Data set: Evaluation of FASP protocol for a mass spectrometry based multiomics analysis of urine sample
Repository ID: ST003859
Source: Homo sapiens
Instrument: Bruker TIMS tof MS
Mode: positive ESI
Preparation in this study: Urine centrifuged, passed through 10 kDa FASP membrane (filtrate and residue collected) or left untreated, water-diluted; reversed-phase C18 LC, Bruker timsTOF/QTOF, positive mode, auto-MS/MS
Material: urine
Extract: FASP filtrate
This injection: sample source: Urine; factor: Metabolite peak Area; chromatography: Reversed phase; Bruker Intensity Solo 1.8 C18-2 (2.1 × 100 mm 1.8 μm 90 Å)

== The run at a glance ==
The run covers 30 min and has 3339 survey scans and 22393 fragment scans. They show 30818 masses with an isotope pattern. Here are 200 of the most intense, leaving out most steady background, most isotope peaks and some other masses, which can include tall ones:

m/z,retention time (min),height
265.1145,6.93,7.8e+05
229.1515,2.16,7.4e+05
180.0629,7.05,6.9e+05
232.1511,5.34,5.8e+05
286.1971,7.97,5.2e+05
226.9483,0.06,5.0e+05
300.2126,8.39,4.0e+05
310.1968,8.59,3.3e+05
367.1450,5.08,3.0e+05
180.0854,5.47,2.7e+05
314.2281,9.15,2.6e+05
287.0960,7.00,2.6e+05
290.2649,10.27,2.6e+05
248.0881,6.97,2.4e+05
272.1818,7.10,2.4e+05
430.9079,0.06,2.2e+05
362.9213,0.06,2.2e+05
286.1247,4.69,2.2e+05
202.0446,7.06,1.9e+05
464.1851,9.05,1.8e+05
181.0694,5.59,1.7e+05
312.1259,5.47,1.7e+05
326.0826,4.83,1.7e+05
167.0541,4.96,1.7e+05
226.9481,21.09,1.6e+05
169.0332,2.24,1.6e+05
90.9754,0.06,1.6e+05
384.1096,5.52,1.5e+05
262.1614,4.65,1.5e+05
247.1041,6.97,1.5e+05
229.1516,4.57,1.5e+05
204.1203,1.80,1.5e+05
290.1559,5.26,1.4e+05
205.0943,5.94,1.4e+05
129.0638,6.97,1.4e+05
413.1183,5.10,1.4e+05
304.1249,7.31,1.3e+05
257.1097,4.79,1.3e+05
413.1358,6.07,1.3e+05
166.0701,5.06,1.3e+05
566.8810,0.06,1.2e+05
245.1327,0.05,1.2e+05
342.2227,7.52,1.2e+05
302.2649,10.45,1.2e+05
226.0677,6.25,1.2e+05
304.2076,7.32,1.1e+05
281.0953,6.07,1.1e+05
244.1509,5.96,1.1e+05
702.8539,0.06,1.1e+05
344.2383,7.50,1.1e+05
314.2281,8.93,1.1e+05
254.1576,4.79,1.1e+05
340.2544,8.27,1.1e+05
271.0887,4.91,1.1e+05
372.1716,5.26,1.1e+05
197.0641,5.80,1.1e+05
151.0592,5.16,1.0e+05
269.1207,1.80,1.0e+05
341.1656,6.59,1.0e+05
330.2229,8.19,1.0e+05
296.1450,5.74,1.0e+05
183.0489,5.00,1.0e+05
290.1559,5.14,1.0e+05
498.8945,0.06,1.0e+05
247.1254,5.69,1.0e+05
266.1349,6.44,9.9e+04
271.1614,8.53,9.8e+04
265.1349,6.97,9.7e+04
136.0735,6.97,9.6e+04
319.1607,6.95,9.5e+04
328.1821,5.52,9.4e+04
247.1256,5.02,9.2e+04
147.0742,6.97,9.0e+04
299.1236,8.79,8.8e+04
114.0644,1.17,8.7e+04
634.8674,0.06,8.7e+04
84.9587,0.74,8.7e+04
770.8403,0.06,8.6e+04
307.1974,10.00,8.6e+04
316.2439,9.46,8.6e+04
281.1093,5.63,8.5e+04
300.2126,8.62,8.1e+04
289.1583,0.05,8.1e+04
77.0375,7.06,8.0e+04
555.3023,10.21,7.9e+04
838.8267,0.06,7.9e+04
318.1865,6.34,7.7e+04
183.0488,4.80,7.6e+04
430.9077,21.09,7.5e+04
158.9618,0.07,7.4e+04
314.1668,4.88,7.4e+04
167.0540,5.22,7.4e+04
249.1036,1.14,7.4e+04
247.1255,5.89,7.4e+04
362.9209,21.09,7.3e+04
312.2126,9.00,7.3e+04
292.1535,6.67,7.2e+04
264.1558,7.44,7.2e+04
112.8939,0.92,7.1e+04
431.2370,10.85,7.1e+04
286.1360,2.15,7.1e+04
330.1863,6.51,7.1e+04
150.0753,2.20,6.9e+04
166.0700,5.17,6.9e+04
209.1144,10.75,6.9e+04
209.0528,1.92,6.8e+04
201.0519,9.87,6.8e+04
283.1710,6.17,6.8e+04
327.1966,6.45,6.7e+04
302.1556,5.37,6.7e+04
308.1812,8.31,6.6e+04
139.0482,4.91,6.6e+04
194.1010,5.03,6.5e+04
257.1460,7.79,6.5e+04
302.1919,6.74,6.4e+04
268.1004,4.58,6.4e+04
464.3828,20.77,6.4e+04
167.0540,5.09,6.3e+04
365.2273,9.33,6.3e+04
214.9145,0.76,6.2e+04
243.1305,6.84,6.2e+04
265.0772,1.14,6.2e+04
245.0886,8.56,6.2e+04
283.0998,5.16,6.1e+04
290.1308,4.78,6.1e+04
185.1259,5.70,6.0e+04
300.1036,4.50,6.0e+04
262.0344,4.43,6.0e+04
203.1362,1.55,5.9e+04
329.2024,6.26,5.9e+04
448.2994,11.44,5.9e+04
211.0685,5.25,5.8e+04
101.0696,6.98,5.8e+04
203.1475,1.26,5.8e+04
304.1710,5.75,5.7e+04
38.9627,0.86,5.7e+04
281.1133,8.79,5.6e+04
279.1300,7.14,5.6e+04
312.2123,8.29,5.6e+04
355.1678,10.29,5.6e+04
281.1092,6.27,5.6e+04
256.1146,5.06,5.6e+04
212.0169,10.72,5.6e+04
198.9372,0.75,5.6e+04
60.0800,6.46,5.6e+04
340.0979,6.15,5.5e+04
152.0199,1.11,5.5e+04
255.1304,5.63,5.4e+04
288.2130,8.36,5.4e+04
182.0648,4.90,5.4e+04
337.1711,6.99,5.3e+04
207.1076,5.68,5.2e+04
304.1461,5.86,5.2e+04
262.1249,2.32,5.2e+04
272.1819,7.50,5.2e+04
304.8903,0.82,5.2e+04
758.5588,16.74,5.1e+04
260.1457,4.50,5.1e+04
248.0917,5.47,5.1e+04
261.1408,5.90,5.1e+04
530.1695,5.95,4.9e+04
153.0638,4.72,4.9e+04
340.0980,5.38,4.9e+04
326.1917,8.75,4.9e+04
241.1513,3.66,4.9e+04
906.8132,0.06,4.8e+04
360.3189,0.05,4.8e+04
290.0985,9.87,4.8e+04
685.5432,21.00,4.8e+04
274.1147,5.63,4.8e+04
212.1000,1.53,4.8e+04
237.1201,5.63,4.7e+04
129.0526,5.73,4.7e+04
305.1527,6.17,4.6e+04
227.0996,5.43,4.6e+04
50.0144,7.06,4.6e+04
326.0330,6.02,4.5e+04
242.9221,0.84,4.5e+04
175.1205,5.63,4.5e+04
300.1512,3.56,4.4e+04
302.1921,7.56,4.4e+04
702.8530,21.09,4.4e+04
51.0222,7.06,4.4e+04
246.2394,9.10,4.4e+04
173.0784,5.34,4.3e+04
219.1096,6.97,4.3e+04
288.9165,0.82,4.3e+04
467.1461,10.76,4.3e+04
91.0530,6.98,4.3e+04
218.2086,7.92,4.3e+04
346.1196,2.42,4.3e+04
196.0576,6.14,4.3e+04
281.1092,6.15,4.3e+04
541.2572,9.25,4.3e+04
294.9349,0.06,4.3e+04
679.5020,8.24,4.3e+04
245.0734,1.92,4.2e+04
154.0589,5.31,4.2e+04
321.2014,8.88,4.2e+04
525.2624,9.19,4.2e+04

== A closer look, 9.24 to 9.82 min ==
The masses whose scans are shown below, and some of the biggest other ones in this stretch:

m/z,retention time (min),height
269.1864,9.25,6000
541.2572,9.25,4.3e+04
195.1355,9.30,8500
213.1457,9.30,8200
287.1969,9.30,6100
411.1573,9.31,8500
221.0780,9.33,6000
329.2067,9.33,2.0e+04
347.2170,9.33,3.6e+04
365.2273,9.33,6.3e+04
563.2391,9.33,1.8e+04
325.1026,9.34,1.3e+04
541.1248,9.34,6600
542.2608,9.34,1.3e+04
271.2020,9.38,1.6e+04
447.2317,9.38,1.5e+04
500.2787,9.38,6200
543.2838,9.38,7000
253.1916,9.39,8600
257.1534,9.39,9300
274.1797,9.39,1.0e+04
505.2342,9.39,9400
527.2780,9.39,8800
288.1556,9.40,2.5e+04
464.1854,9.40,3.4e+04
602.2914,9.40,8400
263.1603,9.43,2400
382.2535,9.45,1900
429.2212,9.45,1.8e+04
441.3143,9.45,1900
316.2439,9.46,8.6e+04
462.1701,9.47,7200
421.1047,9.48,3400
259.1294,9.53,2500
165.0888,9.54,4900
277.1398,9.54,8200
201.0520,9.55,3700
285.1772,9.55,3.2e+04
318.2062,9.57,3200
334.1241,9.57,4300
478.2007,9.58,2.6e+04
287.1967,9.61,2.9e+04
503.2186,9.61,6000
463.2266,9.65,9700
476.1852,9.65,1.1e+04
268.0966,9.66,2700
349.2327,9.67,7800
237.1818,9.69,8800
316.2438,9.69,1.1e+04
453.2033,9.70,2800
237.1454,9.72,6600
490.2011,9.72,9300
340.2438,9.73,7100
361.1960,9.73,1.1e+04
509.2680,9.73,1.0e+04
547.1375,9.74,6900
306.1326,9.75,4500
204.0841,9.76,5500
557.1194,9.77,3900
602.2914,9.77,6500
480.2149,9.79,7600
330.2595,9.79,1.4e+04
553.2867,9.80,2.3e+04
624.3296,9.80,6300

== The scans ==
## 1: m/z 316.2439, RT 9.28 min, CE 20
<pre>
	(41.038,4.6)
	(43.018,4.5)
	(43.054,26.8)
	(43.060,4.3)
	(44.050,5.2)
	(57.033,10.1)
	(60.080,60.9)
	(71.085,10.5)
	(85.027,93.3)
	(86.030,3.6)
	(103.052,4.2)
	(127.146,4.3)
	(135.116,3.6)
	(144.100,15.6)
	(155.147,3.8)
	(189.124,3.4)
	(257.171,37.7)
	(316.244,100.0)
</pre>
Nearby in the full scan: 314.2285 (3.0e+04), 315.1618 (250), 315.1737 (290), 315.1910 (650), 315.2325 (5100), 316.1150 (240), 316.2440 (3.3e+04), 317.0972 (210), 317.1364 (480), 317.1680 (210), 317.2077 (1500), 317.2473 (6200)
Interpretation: Assigned ions: 85.027 C4H5O2+, 60.080 C3H10N+. The ion is C17H34NO4+. Confidence 0.99.

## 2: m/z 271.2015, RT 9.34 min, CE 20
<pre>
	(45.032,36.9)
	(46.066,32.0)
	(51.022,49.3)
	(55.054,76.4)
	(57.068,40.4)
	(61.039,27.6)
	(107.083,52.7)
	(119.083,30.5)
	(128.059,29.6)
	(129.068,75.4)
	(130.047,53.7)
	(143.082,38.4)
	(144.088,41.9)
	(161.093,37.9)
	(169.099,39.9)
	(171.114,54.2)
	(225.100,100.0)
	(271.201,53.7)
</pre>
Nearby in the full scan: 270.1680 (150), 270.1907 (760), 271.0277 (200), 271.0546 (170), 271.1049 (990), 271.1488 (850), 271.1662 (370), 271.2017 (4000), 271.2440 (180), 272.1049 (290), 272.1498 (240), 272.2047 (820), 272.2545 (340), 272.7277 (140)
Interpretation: The ion is C19H27O+. This scan alone may not settle the call.

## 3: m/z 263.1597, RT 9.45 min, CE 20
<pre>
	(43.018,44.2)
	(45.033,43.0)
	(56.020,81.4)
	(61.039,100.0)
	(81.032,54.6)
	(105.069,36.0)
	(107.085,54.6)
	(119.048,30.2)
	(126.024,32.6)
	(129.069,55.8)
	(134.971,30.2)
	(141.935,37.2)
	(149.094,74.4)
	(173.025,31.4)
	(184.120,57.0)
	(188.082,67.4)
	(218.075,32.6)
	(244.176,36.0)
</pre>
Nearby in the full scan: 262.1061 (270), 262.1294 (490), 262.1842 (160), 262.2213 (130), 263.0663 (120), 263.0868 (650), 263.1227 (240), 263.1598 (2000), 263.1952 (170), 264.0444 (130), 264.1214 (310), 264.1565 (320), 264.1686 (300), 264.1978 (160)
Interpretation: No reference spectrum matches. Formula: undetermined. Low-mass fragments fit 45.033 C2H5O+, 43.018 C2H3O+.

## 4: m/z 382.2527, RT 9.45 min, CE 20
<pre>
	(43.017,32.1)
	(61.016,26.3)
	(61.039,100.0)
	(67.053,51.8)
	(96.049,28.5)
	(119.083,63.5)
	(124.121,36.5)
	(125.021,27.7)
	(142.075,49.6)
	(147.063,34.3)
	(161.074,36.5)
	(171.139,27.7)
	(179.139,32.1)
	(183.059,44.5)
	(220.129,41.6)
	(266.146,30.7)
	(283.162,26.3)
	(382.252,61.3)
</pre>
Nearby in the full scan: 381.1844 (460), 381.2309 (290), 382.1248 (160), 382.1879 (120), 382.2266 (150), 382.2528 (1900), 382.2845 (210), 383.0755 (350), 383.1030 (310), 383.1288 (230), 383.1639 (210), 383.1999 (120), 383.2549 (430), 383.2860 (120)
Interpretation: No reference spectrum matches. Formula: undetermined. Low-mass fragments fit 171.139 C10H19O2+, 43.017 C2H3O+.

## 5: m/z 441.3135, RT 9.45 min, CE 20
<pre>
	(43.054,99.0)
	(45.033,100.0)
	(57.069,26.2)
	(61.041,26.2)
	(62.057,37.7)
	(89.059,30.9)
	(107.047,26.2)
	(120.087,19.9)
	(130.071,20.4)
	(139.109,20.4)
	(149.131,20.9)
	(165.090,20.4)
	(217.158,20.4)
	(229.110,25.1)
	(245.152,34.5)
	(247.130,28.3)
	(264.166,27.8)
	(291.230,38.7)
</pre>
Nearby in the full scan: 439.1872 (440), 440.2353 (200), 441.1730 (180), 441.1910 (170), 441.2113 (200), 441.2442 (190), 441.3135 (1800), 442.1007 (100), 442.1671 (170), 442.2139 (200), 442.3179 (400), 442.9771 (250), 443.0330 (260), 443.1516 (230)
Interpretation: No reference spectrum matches. Formula: undetermined. Low-mass fragments fit 89.059 C4H9O2+, 57.069 C4H9+, 45.033 C2H5O+, 43.054 C3H7+. Often a marker: 89.059 (polyethylene glycol unit); isomers are possible.

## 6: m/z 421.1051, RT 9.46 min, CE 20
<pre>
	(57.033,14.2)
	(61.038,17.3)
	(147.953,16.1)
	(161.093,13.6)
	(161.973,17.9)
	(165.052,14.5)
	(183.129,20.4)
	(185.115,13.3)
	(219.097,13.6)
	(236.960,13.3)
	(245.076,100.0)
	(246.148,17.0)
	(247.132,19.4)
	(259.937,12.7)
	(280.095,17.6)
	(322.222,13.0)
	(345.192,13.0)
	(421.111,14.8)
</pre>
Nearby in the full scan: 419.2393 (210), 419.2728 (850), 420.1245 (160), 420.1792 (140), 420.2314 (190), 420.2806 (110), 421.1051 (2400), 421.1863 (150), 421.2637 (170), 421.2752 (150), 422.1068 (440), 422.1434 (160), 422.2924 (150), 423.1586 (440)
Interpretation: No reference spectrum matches. Formula: undetermined. Losses from the precursor: C6H8O6 to 245.076. Low-mass fragments fit 57.033 C3H5O+.

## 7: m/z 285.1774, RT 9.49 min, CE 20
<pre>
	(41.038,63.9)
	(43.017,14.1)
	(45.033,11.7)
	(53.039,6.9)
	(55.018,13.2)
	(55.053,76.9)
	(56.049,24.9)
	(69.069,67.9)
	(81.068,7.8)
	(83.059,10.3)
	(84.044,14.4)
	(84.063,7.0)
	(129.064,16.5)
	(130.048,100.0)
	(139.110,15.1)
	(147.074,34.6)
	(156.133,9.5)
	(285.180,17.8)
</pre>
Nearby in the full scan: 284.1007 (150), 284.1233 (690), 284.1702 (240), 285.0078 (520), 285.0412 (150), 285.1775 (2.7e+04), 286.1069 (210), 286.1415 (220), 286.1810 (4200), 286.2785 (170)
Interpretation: The ion is C14H25N2O4+. Confidence 1.00. Class: Carboxylic acids and derivatives.

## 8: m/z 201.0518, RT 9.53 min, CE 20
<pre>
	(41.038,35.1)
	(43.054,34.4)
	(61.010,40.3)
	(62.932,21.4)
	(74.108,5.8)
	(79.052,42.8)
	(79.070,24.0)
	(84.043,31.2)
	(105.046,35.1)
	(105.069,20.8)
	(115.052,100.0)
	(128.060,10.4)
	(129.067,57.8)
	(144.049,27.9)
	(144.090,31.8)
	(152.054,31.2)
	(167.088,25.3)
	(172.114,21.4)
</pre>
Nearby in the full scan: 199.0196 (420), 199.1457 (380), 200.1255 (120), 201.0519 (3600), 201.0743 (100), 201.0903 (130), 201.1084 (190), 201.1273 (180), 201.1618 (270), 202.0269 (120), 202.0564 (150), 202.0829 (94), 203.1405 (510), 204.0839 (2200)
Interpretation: Ion formula probably C12H9O3+. May be an in-source fragment. Some main peaks are unassigned, so the spectrum may be mixed.

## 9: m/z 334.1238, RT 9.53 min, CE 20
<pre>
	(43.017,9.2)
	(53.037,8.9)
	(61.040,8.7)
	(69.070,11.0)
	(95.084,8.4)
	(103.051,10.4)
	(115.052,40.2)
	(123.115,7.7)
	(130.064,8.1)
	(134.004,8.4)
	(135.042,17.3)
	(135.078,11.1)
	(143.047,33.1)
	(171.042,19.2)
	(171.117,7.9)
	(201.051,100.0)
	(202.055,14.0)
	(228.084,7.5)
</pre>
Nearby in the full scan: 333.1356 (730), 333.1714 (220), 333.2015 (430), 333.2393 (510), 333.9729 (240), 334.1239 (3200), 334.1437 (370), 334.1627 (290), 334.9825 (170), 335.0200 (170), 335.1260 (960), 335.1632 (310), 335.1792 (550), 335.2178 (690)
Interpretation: Ion formula probably C17H20NO6+. This scan alone may not settle the call. Some main peaks are unassigned, so the spectrum may be mixed.

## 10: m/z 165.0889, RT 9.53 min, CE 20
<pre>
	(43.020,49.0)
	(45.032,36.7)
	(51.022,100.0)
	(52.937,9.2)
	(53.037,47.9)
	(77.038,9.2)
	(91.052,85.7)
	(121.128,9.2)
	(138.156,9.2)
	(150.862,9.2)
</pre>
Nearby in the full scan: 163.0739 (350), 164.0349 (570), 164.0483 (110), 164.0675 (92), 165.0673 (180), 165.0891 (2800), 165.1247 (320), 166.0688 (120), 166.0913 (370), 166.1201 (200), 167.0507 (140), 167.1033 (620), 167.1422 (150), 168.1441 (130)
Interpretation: The ion is C10H13O2+. This scan alone may not settle the call. Confidence 0.93.

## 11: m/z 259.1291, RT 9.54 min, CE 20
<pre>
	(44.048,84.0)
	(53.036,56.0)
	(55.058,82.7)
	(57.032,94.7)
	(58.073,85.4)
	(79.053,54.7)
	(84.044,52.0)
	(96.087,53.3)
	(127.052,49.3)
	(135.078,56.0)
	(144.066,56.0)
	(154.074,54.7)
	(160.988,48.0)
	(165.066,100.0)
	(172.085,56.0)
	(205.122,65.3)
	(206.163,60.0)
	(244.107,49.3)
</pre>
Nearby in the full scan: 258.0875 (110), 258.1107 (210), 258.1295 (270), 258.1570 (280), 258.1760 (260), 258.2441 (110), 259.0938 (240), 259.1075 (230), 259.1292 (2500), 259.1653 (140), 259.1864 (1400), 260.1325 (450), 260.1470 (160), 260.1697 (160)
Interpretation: Ion formula probably C14H20NaO3+. Another ion of the same compound would help confirm this.

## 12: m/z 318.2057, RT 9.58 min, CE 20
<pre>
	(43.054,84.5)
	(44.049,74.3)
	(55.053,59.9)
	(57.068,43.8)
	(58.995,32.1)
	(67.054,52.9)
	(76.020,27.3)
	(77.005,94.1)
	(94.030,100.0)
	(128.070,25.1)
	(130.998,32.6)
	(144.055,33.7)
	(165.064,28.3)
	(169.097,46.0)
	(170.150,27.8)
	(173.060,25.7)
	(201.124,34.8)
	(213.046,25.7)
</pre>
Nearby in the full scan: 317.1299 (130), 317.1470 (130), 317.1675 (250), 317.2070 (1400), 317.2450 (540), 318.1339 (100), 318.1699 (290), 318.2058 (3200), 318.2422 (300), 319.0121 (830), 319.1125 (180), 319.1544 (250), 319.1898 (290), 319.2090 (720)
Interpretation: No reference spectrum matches. Formula candidates: C16H32NO3S+ 0.20. Low-mass fragments fit 55.053 C4H7+, 44.049 C2H6N+, 43.054 C3H7+.

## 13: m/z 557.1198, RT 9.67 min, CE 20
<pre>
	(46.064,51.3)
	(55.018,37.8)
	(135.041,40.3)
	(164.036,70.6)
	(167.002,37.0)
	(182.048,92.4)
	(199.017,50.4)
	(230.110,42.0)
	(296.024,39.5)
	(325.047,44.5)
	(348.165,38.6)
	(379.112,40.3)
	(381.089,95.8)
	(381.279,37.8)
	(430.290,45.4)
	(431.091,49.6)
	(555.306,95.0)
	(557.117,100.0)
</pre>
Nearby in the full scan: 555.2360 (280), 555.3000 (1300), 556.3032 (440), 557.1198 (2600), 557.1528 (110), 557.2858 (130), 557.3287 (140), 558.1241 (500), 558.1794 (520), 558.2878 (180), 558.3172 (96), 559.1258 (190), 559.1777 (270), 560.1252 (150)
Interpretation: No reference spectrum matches. Formula: undetermined. Losses from the precursor: C6H8O6 to 381.089. Low-mass fragments fit 55.018 C3H3O+, 46.064 C2H8N+.

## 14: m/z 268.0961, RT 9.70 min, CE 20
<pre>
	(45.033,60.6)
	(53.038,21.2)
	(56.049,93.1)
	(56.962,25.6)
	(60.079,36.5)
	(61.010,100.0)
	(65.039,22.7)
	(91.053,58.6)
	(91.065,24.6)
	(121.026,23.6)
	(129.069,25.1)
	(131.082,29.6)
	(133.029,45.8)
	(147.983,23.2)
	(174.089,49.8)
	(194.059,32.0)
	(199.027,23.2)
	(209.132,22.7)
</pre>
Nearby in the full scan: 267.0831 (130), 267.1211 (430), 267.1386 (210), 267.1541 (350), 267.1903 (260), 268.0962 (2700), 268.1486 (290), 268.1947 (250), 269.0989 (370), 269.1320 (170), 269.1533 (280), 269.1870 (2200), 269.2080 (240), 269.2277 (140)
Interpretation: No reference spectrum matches. Formula: undetermined. Low-mass fragments fit 60.079 C3H10N+, 56.049 C3H6N+, 45.033 C2H5O+.

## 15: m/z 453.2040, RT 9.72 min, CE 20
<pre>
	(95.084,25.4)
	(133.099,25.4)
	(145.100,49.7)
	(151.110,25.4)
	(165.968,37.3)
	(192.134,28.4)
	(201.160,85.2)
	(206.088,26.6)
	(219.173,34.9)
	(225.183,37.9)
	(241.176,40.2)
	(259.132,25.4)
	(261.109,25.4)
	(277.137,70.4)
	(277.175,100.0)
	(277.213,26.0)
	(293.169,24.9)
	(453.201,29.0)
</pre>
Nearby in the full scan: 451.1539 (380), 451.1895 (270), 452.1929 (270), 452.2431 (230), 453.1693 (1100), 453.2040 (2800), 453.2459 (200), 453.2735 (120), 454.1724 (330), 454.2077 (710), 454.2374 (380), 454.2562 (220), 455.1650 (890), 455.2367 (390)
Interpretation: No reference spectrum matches. Formula: undetermined. Losses from the precursor: C6H8O6 to 277.175.

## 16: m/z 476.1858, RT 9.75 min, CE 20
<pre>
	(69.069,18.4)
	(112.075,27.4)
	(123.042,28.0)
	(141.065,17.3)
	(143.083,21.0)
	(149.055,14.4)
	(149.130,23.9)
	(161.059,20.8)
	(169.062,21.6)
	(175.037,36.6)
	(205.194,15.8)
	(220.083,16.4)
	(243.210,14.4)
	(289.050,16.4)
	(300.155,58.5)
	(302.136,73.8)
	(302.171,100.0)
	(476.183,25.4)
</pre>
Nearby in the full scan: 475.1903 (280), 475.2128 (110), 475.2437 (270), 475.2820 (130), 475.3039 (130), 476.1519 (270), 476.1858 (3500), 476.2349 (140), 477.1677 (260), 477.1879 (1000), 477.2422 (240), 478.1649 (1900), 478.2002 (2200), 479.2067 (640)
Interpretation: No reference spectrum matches. Formula candidates: C29H27NNaO4+ 0.37. Losses from the precursor: C6H8O6 to 300.155. Low-mass fragments fit 69.069 C5H9+.

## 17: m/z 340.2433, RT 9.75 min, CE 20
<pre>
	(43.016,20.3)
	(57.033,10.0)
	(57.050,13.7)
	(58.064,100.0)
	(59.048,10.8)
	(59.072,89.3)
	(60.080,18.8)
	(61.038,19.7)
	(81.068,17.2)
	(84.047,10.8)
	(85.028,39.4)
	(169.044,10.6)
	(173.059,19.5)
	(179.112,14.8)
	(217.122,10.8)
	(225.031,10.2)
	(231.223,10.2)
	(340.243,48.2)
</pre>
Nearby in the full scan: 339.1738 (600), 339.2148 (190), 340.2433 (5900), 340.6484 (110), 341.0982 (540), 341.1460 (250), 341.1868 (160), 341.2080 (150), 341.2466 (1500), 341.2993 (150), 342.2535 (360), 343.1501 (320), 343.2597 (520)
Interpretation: Ion formula probably C19H34NO4+. This scan alone may not settle the call. Confidence 0.81.

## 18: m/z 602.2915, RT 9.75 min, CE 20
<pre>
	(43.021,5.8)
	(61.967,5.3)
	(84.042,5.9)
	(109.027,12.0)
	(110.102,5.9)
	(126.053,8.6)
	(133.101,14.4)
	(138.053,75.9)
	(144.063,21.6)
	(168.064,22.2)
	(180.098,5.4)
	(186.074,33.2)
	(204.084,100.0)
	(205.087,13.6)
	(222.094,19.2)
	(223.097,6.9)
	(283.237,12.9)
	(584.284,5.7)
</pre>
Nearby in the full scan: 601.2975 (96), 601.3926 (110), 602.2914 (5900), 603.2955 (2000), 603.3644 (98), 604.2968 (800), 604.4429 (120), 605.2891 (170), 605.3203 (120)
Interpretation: Assigned product ions: 186.074 C8H12NO4+, 168.064 C8H10NO3+, 138.053 C7H8NO2+. Ion formula probably C29H48NO10S+. Confidence 0.61.

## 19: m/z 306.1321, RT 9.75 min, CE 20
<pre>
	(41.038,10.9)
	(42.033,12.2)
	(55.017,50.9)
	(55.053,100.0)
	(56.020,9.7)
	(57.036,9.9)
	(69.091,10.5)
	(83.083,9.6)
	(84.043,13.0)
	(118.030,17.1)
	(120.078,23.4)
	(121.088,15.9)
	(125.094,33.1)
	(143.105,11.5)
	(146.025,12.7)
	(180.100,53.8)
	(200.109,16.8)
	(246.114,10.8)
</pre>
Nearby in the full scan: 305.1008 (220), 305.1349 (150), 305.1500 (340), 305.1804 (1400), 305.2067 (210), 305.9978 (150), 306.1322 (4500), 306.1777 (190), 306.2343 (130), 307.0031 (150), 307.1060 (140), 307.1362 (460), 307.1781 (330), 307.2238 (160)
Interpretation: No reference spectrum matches. Formula candidates: C13H24NO5S+ 0.14. Low-mass fragments fit 83.083 C6H11+, 55.053 C4H7+, 55.017 C3H3O+, 42.033 C2H4N+, 41.038 C3H5+.

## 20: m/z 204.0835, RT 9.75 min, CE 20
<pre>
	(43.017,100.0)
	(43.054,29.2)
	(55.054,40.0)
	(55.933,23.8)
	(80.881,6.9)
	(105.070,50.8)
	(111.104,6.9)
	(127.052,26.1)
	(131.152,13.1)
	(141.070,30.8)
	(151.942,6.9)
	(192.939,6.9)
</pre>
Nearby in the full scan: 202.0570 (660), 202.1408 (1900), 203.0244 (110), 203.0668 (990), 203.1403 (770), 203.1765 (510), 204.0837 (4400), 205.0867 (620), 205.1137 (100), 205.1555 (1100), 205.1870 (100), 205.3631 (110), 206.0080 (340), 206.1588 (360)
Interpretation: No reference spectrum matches. Formula candidates: C8H14NO5+ 0.08. Low-mass fragments fit 43.054 C3H7+.

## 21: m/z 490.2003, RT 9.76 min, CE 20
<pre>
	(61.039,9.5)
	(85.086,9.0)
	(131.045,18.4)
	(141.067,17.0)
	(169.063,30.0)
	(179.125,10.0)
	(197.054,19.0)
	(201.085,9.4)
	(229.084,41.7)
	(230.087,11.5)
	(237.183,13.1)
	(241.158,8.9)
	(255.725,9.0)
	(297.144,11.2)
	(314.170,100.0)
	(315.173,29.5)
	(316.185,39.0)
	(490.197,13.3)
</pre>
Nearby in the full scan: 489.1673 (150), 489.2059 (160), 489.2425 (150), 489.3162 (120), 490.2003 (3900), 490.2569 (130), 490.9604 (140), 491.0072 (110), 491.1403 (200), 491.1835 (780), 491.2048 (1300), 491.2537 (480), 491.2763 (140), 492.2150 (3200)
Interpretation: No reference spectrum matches. Formula candidates: C20H32N3O11+ 0.14. Losses from the precursor: C6H8O6 to 314.170.

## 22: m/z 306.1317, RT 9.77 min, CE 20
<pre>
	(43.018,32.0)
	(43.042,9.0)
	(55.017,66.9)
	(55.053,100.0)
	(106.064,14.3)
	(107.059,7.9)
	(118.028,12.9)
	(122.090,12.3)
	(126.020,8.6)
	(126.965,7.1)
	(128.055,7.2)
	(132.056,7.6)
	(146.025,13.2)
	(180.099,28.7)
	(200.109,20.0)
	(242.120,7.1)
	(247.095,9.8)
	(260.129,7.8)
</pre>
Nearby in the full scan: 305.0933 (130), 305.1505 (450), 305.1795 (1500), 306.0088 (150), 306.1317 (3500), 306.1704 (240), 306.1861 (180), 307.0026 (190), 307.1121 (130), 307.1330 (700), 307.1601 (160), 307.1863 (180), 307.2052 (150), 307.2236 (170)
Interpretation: Peaks explained: 55.053 C4H7+, 55.017 C3H3O+, 43.018 C2H3O+. Ion formula probably C16H20NO5+. Confidence 0.60.

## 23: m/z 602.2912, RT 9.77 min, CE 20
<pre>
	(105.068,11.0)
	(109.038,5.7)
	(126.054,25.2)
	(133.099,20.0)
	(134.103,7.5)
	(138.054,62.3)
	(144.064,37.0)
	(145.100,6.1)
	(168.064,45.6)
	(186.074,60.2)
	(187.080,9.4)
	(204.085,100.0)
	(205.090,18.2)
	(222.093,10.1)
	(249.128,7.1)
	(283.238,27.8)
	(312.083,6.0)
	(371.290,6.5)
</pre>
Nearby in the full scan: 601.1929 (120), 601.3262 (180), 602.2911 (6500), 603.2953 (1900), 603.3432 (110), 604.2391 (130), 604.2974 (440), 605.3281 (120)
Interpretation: Assigned ions: 283.238 C21H31+, 186.074 C8H12NO4+, 168.064 C8H10NO3+, 144.064 C6H10NO3+, 138.054 C7H8NO2+, 126.054 C6H8NO2+. Ion formula probably C29H48NO10S+. Confidence 0.61.

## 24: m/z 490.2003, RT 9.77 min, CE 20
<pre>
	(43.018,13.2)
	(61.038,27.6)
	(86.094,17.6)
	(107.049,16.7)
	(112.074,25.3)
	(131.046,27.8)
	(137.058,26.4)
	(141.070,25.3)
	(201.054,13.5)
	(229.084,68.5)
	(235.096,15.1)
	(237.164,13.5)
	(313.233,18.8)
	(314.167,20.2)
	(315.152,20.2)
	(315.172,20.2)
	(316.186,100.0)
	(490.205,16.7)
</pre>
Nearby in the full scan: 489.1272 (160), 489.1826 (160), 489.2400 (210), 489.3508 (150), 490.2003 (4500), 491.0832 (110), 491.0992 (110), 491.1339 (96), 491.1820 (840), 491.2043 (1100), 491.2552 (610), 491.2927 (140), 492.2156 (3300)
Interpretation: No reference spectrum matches. Formula candidates: C23H33NNaO9+ 0.16. Losses from the precursor: C6H8O6 to 314.167. Low-mass fragments fit 86.094 C5H12N+, 43.018 C2H3O+. Often a marker: 86.094 (leucine or isoleucine immonium); isomers are possible.

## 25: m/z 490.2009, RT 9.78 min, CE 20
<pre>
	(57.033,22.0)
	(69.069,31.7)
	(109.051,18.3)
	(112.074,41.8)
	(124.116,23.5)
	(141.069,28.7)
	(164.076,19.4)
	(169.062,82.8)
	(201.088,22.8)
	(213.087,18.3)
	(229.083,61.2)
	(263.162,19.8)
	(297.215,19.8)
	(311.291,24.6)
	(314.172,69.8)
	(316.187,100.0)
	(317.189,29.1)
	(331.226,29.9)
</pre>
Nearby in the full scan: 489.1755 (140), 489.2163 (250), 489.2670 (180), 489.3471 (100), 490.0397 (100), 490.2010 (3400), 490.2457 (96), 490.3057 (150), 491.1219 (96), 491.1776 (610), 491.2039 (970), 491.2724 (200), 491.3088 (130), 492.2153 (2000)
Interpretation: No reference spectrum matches. Formula: undetermined. Losses from the precursor: C6H8O6 to 314.172. Low-mass fragments fit 69.069 C5H9+, 57.033 C3H5O+.

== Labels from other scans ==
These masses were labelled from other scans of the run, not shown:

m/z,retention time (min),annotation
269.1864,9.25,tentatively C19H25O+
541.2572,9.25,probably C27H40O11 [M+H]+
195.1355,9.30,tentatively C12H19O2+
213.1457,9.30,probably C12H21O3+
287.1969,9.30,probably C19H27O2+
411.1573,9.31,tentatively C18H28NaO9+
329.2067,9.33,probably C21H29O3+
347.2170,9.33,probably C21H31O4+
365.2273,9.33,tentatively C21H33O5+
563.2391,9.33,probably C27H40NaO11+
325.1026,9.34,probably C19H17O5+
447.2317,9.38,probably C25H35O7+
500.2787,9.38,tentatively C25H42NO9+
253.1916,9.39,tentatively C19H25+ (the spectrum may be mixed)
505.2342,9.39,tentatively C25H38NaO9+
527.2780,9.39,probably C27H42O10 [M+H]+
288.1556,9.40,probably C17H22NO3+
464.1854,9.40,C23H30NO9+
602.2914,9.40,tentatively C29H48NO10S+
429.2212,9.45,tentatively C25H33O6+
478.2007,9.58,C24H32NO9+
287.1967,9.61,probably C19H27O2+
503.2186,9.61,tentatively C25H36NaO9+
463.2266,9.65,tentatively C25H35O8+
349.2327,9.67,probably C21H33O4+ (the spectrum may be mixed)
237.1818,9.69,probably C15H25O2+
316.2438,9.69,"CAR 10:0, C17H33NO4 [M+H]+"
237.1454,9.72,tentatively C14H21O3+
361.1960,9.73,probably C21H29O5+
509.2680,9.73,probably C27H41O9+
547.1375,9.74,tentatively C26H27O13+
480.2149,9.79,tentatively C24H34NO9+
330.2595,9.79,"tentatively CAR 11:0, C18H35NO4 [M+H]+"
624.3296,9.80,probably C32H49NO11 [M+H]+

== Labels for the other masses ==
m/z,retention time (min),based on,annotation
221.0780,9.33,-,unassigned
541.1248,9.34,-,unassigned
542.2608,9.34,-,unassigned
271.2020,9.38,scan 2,probably C19H27O+
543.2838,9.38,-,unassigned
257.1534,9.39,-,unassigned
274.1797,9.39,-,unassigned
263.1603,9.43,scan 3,unassigned
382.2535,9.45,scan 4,unassigned
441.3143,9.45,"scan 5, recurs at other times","unassigned (perhaps background, or a peak's tail)"
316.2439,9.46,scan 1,C17H34NO4+
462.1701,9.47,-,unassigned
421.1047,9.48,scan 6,unassigned
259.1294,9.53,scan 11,tentatively C14H20NaO3+
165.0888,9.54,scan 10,probably C10H13O2+
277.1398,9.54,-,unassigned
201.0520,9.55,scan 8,tentatively C12H9O3+ (the spectrum may be mixed)
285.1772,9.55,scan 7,C14H25N2O4+
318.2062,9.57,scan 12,unassigned
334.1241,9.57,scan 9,tentatively C17H20NO6+ (the spectrum may be mixed)
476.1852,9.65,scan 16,unassigned
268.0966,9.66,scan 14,unassigned
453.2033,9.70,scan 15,unassigned
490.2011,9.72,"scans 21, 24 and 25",unassigned
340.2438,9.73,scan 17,tentatively C19H34NO4+
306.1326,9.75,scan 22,tentatively C16H20NO5+
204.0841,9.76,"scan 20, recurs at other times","unassigned (perhaps background, or a peak's tail)"
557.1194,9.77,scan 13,unassigned
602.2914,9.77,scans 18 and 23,tentatively C29H48NO10S+
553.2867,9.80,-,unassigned